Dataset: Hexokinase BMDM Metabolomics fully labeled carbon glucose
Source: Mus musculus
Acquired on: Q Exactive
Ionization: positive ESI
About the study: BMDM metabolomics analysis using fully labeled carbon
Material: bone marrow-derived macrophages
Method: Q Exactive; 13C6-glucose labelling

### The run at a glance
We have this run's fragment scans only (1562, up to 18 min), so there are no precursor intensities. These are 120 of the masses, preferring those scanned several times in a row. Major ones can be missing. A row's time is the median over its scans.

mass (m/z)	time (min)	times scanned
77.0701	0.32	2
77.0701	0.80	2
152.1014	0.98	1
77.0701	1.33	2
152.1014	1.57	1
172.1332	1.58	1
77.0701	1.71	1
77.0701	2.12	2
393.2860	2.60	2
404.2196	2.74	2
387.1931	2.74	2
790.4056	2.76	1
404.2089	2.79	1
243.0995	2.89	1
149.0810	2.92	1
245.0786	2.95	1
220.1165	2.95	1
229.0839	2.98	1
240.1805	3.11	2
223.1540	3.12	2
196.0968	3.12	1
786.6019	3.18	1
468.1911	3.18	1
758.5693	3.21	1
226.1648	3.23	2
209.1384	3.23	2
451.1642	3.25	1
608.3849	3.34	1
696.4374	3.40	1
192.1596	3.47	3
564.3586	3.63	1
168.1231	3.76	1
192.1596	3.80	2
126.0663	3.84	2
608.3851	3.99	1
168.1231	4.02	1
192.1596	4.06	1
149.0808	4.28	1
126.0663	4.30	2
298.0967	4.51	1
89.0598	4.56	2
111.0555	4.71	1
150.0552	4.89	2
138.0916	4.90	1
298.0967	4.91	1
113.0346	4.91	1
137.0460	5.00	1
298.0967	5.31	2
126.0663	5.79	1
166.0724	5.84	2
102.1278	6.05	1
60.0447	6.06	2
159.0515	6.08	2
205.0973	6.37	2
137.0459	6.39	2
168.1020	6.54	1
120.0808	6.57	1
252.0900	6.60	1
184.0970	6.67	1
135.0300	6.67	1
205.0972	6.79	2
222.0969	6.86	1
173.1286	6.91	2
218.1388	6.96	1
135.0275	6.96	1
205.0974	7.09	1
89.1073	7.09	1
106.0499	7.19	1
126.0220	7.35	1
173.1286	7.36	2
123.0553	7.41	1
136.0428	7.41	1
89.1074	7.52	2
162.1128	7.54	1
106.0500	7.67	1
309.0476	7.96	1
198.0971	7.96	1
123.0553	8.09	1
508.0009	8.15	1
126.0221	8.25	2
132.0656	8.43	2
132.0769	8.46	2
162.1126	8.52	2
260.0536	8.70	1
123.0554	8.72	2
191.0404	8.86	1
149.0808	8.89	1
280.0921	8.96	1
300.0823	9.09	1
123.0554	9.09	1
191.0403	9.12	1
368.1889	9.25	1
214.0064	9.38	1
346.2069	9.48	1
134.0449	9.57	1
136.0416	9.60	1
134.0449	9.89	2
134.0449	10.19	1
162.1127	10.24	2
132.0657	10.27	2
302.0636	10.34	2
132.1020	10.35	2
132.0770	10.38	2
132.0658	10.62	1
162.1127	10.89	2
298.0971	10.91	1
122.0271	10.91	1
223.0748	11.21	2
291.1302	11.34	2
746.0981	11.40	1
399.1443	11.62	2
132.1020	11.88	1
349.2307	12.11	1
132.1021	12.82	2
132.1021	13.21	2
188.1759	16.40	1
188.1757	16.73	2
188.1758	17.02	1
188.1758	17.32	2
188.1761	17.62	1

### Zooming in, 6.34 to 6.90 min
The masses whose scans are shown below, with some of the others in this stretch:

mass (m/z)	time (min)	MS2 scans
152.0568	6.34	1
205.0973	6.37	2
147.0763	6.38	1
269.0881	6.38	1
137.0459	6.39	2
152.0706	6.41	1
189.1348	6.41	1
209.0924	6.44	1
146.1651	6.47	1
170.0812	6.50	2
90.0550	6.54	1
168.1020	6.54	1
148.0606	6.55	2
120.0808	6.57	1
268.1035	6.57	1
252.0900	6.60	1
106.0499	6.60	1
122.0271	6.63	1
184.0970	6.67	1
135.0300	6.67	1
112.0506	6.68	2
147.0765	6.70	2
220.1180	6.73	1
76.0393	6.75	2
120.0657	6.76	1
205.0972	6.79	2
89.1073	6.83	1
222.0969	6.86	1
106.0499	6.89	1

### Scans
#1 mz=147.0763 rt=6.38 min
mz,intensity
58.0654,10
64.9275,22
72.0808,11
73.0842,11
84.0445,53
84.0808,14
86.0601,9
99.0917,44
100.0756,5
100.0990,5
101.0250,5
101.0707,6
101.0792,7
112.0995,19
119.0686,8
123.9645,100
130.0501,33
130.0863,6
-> Composition C5H11N2O3+; not identified further.

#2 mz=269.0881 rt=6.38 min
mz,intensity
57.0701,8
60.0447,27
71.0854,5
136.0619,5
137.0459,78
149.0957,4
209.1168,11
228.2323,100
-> Precursor loses C5H8O4 to 137.0459. Fragments with one fitting formula: 137.0459 C5H5N4O+, 71.0854 C5H11+, 60.0447 C2H6NO+, 57.0701 C4H9+. No formula scored well. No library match.

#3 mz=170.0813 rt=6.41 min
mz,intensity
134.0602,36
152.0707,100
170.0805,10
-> [M+H]+ of C8H11NO3; best candidate, uncertain: pyridoxine, Cc1ncc(CO)c(CO)c1O. (p = 0.58). Likely class: Pyridines and derivatives.
Peak assignments:
- m/z 170.0805 precursor
- m/z 152.0707 C8H10NO2+ (loss of H2O)
- m/z 134.0602 C8H8NO+ (loss of 2 H2O)
Candidates for C8H11NO3 [M+H]+, with the chance of each:
- pyridoxine, Cc1ncc(CO)c(CO)c1O: 58%
- something else: 42%

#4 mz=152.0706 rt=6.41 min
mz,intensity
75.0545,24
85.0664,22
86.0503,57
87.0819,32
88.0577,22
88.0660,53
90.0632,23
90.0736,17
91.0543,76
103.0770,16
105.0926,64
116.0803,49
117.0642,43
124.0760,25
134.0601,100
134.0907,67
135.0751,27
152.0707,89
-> Ion C8H10NO2+, likely [M+H]+ of C8H9NO2; structure open.

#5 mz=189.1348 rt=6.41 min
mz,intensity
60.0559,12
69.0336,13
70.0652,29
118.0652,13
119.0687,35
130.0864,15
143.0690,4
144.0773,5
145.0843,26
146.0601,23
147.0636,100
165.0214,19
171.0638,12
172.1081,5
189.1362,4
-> Ion formula probably C7H17N4O2+. Some main peaks are unassigned, so the spectrum may be mixed.

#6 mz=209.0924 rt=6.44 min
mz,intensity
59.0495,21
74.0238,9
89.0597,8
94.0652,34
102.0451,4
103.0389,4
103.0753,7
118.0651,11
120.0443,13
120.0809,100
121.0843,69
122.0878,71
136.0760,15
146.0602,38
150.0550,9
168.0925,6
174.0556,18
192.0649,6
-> Likely Kynurenine, Nc1ccccc1C(=O)CC(N)C(=O)O (C10H12N2O3, [M+H]+). (p = 0.84). Likely class: Organooxygen compounds.
Peak assignments:
- m/z 192.0649 C10H10NO3+ (loss of NH3)
- m/z 174.0556 C10H8NO2+ (loss of H2O + NH3)
- m/z 150.0550 C8H8NO2+ (loss of C2H5NO)
- m/z 146.0602 C9H8NO+ (loss of CH5NO2)
- m/z 136.0760 C8H10NO+ (loss of C2H3NO2)
- m/z 120.0809 C8H10N+ (loss of C2H3NO3)
- m/z 120.0443 C7H6NO+ (loss of C3H7NO2)
- m/z 118.0651 C8H8N+ (loss of C2H5NO3)
- m/z 103.0389 C4H7O3+ (loss of C6H6N2)
- m/z 94.0652 C6H8N+ (loss of C4H5NO3)
- m/z 89.0597 C4H9O2+ (loss of C6H4N2O)
- m/z 74.0238 C2H4NO2+ (loss of C8H9NO)
- m/z 59.0495 C3H7O+ (loss of C7H6N2O2)
Candidates for C10H12N2O3 [M+H]+, with the chance of each:
- Kynurenine, Nc1ccccc1C(=O)CC(N)C(=O)O: 84%
- something else: 16%

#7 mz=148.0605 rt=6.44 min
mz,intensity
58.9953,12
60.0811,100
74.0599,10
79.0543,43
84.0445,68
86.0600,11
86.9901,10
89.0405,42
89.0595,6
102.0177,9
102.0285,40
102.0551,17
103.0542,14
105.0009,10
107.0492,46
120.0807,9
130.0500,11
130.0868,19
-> Ion C5H10NO4+, likely [M+H]+ of C5H9NO4; structure open.

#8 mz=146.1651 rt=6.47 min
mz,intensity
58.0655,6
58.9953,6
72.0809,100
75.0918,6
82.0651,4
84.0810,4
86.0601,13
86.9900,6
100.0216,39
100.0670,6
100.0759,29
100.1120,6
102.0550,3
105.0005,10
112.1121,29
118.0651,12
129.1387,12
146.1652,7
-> Likely spermidine, NCCCCNCCCN (C7H19N3, [M+H]+).

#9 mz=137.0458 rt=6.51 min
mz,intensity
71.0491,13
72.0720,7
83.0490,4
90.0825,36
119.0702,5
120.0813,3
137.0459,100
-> Ion formula probably C5H5N4O+. This spectrum alone may not be enough to confirm it.

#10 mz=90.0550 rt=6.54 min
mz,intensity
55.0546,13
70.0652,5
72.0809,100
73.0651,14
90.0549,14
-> Composition C3H8NO2+; not identified further. Some main peaks are unassigned, so the spectrum may be mixed.

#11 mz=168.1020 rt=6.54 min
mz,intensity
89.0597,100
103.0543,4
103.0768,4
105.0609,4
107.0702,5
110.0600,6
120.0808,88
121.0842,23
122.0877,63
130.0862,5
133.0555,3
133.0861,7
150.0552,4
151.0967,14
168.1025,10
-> Ion formula probably C9H14NO2+. This spectrum alone may not be enough to confirm it. (p = 0.84).
Peak assignments:
- m/z 168.1025 precursor
- m/z 130.0862 C6H12NO2+ (loss of C3H2)
- m/z 120.0808 C8H10N+ (loss of CH4O2)
- m/z 110.0600 C6H8NO+ (loss of C3H6O)

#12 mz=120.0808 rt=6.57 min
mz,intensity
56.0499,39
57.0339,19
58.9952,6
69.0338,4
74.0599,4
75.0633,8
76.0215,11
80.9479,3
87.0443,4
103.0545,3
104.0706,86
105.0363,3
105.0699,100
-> Ion formula probably C8H10N+. Possibly formed in the source.

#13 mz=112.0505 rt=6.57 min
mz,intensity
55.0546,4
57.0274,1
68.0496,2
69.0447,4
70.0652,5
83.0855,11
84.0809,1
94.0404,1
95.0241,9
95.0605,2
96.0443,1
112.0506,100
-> Ion C4H6N3O+, likely [M+H]+ of C4H5N3O; structure open.

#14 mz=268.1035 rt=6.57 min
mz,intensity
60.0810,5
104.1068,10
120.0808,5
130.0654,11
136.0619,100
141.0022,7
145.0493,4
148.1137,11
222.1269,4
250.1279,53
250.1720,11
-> Tentatively Adenosine, Nc1ncnc2c1ncn2C1OC(CO)C(O)C1O or a related isomer (C10H13N5O4, [M+H]+). This scan alone may not settle the call. (p = 0.52).
Peak assignments:
- m/z 145.0493 C6H9O4+ (loss of C4H5N5)
- m/z 136.0619 C5H6N5+ (loss of C5H8O4)
- m/z 120.0808 C8H10N+ (loss of C2H4N4O4)
- m/z 60.0810 C3H10N+
Candidates for C10H13N5O4 [M+H]+, with the chance of each:
- Adenosine, Nc1ncnc2c1ncn2C1OC(CO)C(O)C1O: 47%
- something else: 53%

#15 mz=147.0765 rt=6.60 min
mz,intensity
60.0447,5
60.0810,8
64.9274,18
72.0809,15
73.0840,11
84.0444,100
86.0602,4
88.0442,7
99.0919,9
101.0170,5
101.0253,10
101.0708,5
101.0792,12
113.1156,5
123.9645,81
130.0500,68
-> Tentatively Glutamine, NC(=O)CCC(N)C(=O)O or a related isomer (C5H10N2O3, [M+H]+). (p = 0.54). Likely class: Carboxylic acids and derivatives.
Peak assignments:
- m/z 130.0500 C5H8NO3+ (loss of NH3)
- m/z 101.0708 C4H9N2O+ (loss of CH2O2)
- m/z 86.0602 C4H8NO+ (loss of CH3NO2)
- m/z 84.0444 C4H6NO+ (loss of CH5NO2)
- m/z 72.0809 C4H10N+ (loss of CHNO3)
- m/z 60.0810 C3H10N+ (loss of C2HNO3)
- m/z 60.0447 C2H6NO+ (loss of C3H5NO2)
Candidates for C5H10N2O3 [M+H]+, with the chance of each:
- Glutamine, NC(=O)CCC(N)C(=O)O: 35%
- something else: 65%

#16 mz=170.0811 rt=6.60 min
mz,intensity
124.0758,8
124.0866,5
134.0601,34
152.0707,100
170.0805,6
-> [M+H]+ of C8H11NO3; best candidate, uncertain: pyridoxine, Cc1ncc(CO)c(CO)c1O. (p = 0.57). Likely class: Pyridines and derivatives.
Peak assignments:
- m/z 170.0805 precursor
- m/z 152.0707 C8H10NO2+ (loss of H2O)
- m/z 134.0601 C8H8NO+ (loss of 2 H2O)
- m/z 124.0758 C7H10NO+ (loss of CH2O2)
Candidates for C8H11NO3 [M+H]+, with the chance of each:
- pyridoxine, Cc1ncc(CO)c(CO)c1O: 57%
- something else: 43%

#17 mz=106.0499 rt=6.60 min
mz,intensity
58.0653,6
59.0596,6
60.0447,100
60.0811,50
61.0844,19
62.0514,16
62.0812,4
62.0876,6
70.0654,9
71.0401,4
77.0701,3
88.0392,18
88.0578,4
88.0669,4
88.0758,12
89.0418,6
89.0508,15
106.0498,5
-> [M+H]+ of C3H7NO3; best candidate, uncertain: SERINE, NC(CO)C(=O)O. (p = 0.70). Likely class: Carboxylic acids and derivatives.
Peak assignments:
- m/z 106.0498 precursor
- m/z 88.0392 C3H6NO2+ (loss of H2O)
- m/z 60.0447 C2H6NO+ (loss of CH2O2)
Candidates for C3H7NO3 [M+H]+, with the chance of each:
- SERINE, NC(CO)C(=O)O: 70%
- something else: 30%

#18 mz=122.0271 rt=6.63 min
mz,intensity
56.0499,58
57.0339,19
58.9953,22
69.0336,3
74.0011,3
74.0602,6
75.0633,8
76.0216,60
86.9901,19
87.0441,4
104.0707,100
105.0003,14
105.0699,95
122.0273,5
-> Composition C3H8NO2S+; not identified further.

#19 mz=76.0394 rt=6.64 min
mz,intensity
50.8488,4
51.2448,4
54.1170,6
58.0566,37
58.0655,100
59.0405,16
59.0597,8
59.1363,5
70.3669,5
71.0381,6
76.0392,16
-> Composition C2H6NO2+; not identified further. Some main peaks are unassigned, so the spectrum may be mixed.

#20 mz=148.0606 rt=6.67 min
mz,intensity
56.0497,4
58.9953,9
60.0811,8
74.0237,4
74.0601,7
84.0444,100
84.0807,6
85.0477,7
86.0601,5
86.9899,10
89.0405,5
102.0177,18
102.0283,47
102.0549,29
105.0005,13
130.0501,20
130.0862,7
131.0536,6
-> Ion C5H10NO4+, likely [M+H]+ of C5H9NO4; structure open. (p = 0.91).
Peak assignments:
- m/z 130.0501 C5H8NO3+ (loss of H2O)
- m/z 102.0549 C4H8NO2+ (loss of CH2O2)
- m/z 102.0177 C3H4NO3+ (loss of C2H6O)
- m/z 86.0601 C4H8NO+ (loss of CH2O3)
- m/z 84.0444 C4H6NO+ (loss of CH2O2 + H2O)
- m/z 74.0601 C3H8NO+ (loss of C2H2O3)
- m/z 74.0237 C2H4NO2+ (loss of C3H6O2)
- m/z 60.0811 C3H10N+ (loss of C2O4)
Candidates for C5H9NO4 [M+H]+, with the chance of each:
- glutamic acid, NC(CCC(=O)O)C(=O)O: 26%
- 4-Hydroxyglutamate semialdehyde, NC(CC(O)C=O)C(=O)O: 9%
- O=C(O)C1NCC(O)C1O: 5%
- something else: 60%

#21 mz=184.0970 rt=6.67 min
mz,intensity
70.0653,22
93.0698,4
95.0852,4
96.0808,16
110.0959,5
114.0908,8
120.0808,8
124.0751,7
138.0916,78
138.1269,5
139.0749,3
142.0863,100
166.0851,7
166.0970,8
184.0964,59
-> Ion C9H14NO3+, likely [M+H]+ of C9H13NO3; structure open. (p = 0.95).
Peak assignments:
- m/z 184.0964 precursor
- m/z 142.0863 C7H12NO2+ (loss of C2H2O)
- m/z 138.0916 C8H12NO+ (loss of CH2O2)
- m/z 124.0751 C7H10NO+ (loss of C2H4O2)
- m/z 120.0808 C8H10N+ (loss of CH2O2 + H2O)
- m/z 114.0908 C6H12NO+ (loss of C3H2O2)
- m/z 110.0959 C7H12N+ (loss of C2H2O3)
- m/z 96.0808 C6H10N+ (loss of C3H4O3)
- m/z 93.0698 C7H9+ (loss of C2H5NO3)
- m/z 70.0653 C4H8N+ (loss of C5H6O3)

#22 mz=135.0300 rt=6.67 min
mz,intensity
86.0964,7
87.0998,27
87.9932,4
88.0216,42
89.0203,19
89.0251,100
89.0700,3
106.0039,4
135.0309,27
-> Precursor loses CH2O2 to 89.0251. No formula scored well. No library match.

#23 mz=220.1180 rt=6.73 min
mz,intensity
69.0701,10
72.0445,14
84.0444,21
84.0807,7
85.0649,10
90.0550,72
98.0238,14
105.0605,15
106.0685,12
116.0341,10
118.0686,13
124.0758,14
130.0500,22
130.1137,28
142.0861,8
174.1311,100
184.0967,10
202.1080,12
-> Composition C9H18NO5+; not identified further. (p = 1.00).
Peak assignments:
- m/z 202.1080 C9H16NO4+ (loss of H2O)
- m/z 184.0967 C9H14NO3+ (loss of 2 H2O)
- m/z 142.0861 C7H12NO2+ (loss of C2H6O3)
- m/z 130.0500 C5H8NO3+ (loss of C4H10O2)
- m/z 124.0758 C7H10NO+
- m/z 116.0341 C4H6NO3+ (loss of C5H12O2)
- m/z 98.0238 C4H4NO2+
- m/z 90.0550 C3H8NO2+ (loss of C6H10O3)
- m/z 85.0649 C5H9O+ (loss of C4H9NO4)
- m/z 84.0807 C5H10N+ (loss of C4H8O5)
- m/z 84.0444 C4H6NO+ (loss of C5H12O4)
- m/z 72.0445 C3H6NO+ (loss of C6H12O4)
- m/z 69.0701 C5H9+ (loss of C4H9NO5)

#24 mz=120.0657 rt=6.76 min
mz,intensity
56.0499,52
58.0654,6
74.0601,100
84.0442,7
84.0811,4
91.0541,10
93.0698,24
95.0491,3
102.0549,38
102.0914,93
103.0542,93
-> Ion C4H10NO3+, likely [M+H]+ of C4H9NO3; structure open.

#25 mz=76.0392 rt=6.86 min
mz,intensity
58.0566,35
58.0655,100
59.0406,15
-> Composition C2H6NO2+; not identified further. This scan alone may not settle the call. Some main peaks are unassigned, so the spectrum may be mixed.

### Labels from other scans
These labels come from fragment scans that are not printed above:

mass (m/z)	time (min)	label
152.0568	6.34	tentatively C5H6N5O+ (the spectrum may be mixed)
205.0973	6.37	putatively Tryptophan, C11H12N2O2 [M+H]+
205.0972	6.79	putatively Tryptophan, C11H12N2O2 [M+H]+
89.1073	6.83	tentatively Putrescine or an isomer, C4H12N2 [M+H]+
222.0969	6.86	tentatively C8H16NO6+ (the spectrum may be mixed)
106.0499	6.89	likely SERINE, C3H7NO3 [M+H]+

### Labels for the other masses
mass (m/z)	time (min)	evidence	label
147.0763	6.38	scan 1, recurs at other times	probably C5H11N2O3+ (perhaps background, or a peak's tail)
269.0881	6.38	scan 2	no label
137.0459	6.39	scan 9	tentatively C5H5N4O+
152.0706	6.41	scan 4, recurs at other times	probably C8H9NO2 [M+H]+ (perhaps background, or a peak's tail)
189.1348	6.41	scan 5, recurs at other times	tentatively C7H17N4O2+ (the spectrum may be mixed) (perhaps background, or a peak's tail)
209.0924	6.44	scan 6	likely Kynurenine, C10H12N2O3 [M+H]+
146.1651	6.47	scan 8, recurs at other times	likely spermidine, C7H19N3 [M+H]+ (perhaps background, or a peak's tail)
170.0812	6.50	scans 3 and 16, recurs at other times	tentatively pyridoxine, C8H11NO3 [M+H]+ (perhaps background, or a peak's tail)
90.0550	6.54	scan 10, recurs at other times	probably C3H8NO2+ (the spectrum may be mixed) (perhaps background, or a peak's tail)
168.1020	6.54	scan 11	tentatively C9H14NO2+
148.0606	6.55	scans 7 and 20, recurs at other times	probably C5H9NO4 [M+H]+ (perhaps background, or a peak's tail)
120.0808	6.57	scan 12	tentatively C8H10N+
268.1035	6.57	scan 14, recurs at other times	tentatively Adenosine or an isomer, C10H13N5O4 [M+H]+ (perhaps background, or a peak's tail)
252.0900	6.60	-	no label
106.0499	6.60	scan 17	tentatively SERINE, C3H7NO3 [M+H]+
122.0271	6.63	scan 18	probably C3H8NO2S+
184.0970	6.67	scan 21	probably C9H13NO3 [M+H]+
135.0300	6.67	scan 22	no label
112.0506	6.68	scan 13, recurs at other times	probably C4H5N3O [M+H]+ (perhaps background, or a peak's tail)
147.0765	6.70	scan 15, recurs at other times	tentatively Glutamine or an isomer, C5H10N2O3 [M+H]+ (perhaps background, or a peak's tail)
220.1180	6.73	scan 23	C9H18NO5+
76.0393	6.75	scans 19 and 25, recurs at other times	probably C2H6NO2+ (the spectrum may be mixed) (perhaps background, or a peak's tail)
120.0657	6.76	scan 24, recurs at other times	probably C4H9NO3 [M+H]+ (perhaps background, or a peak's tail)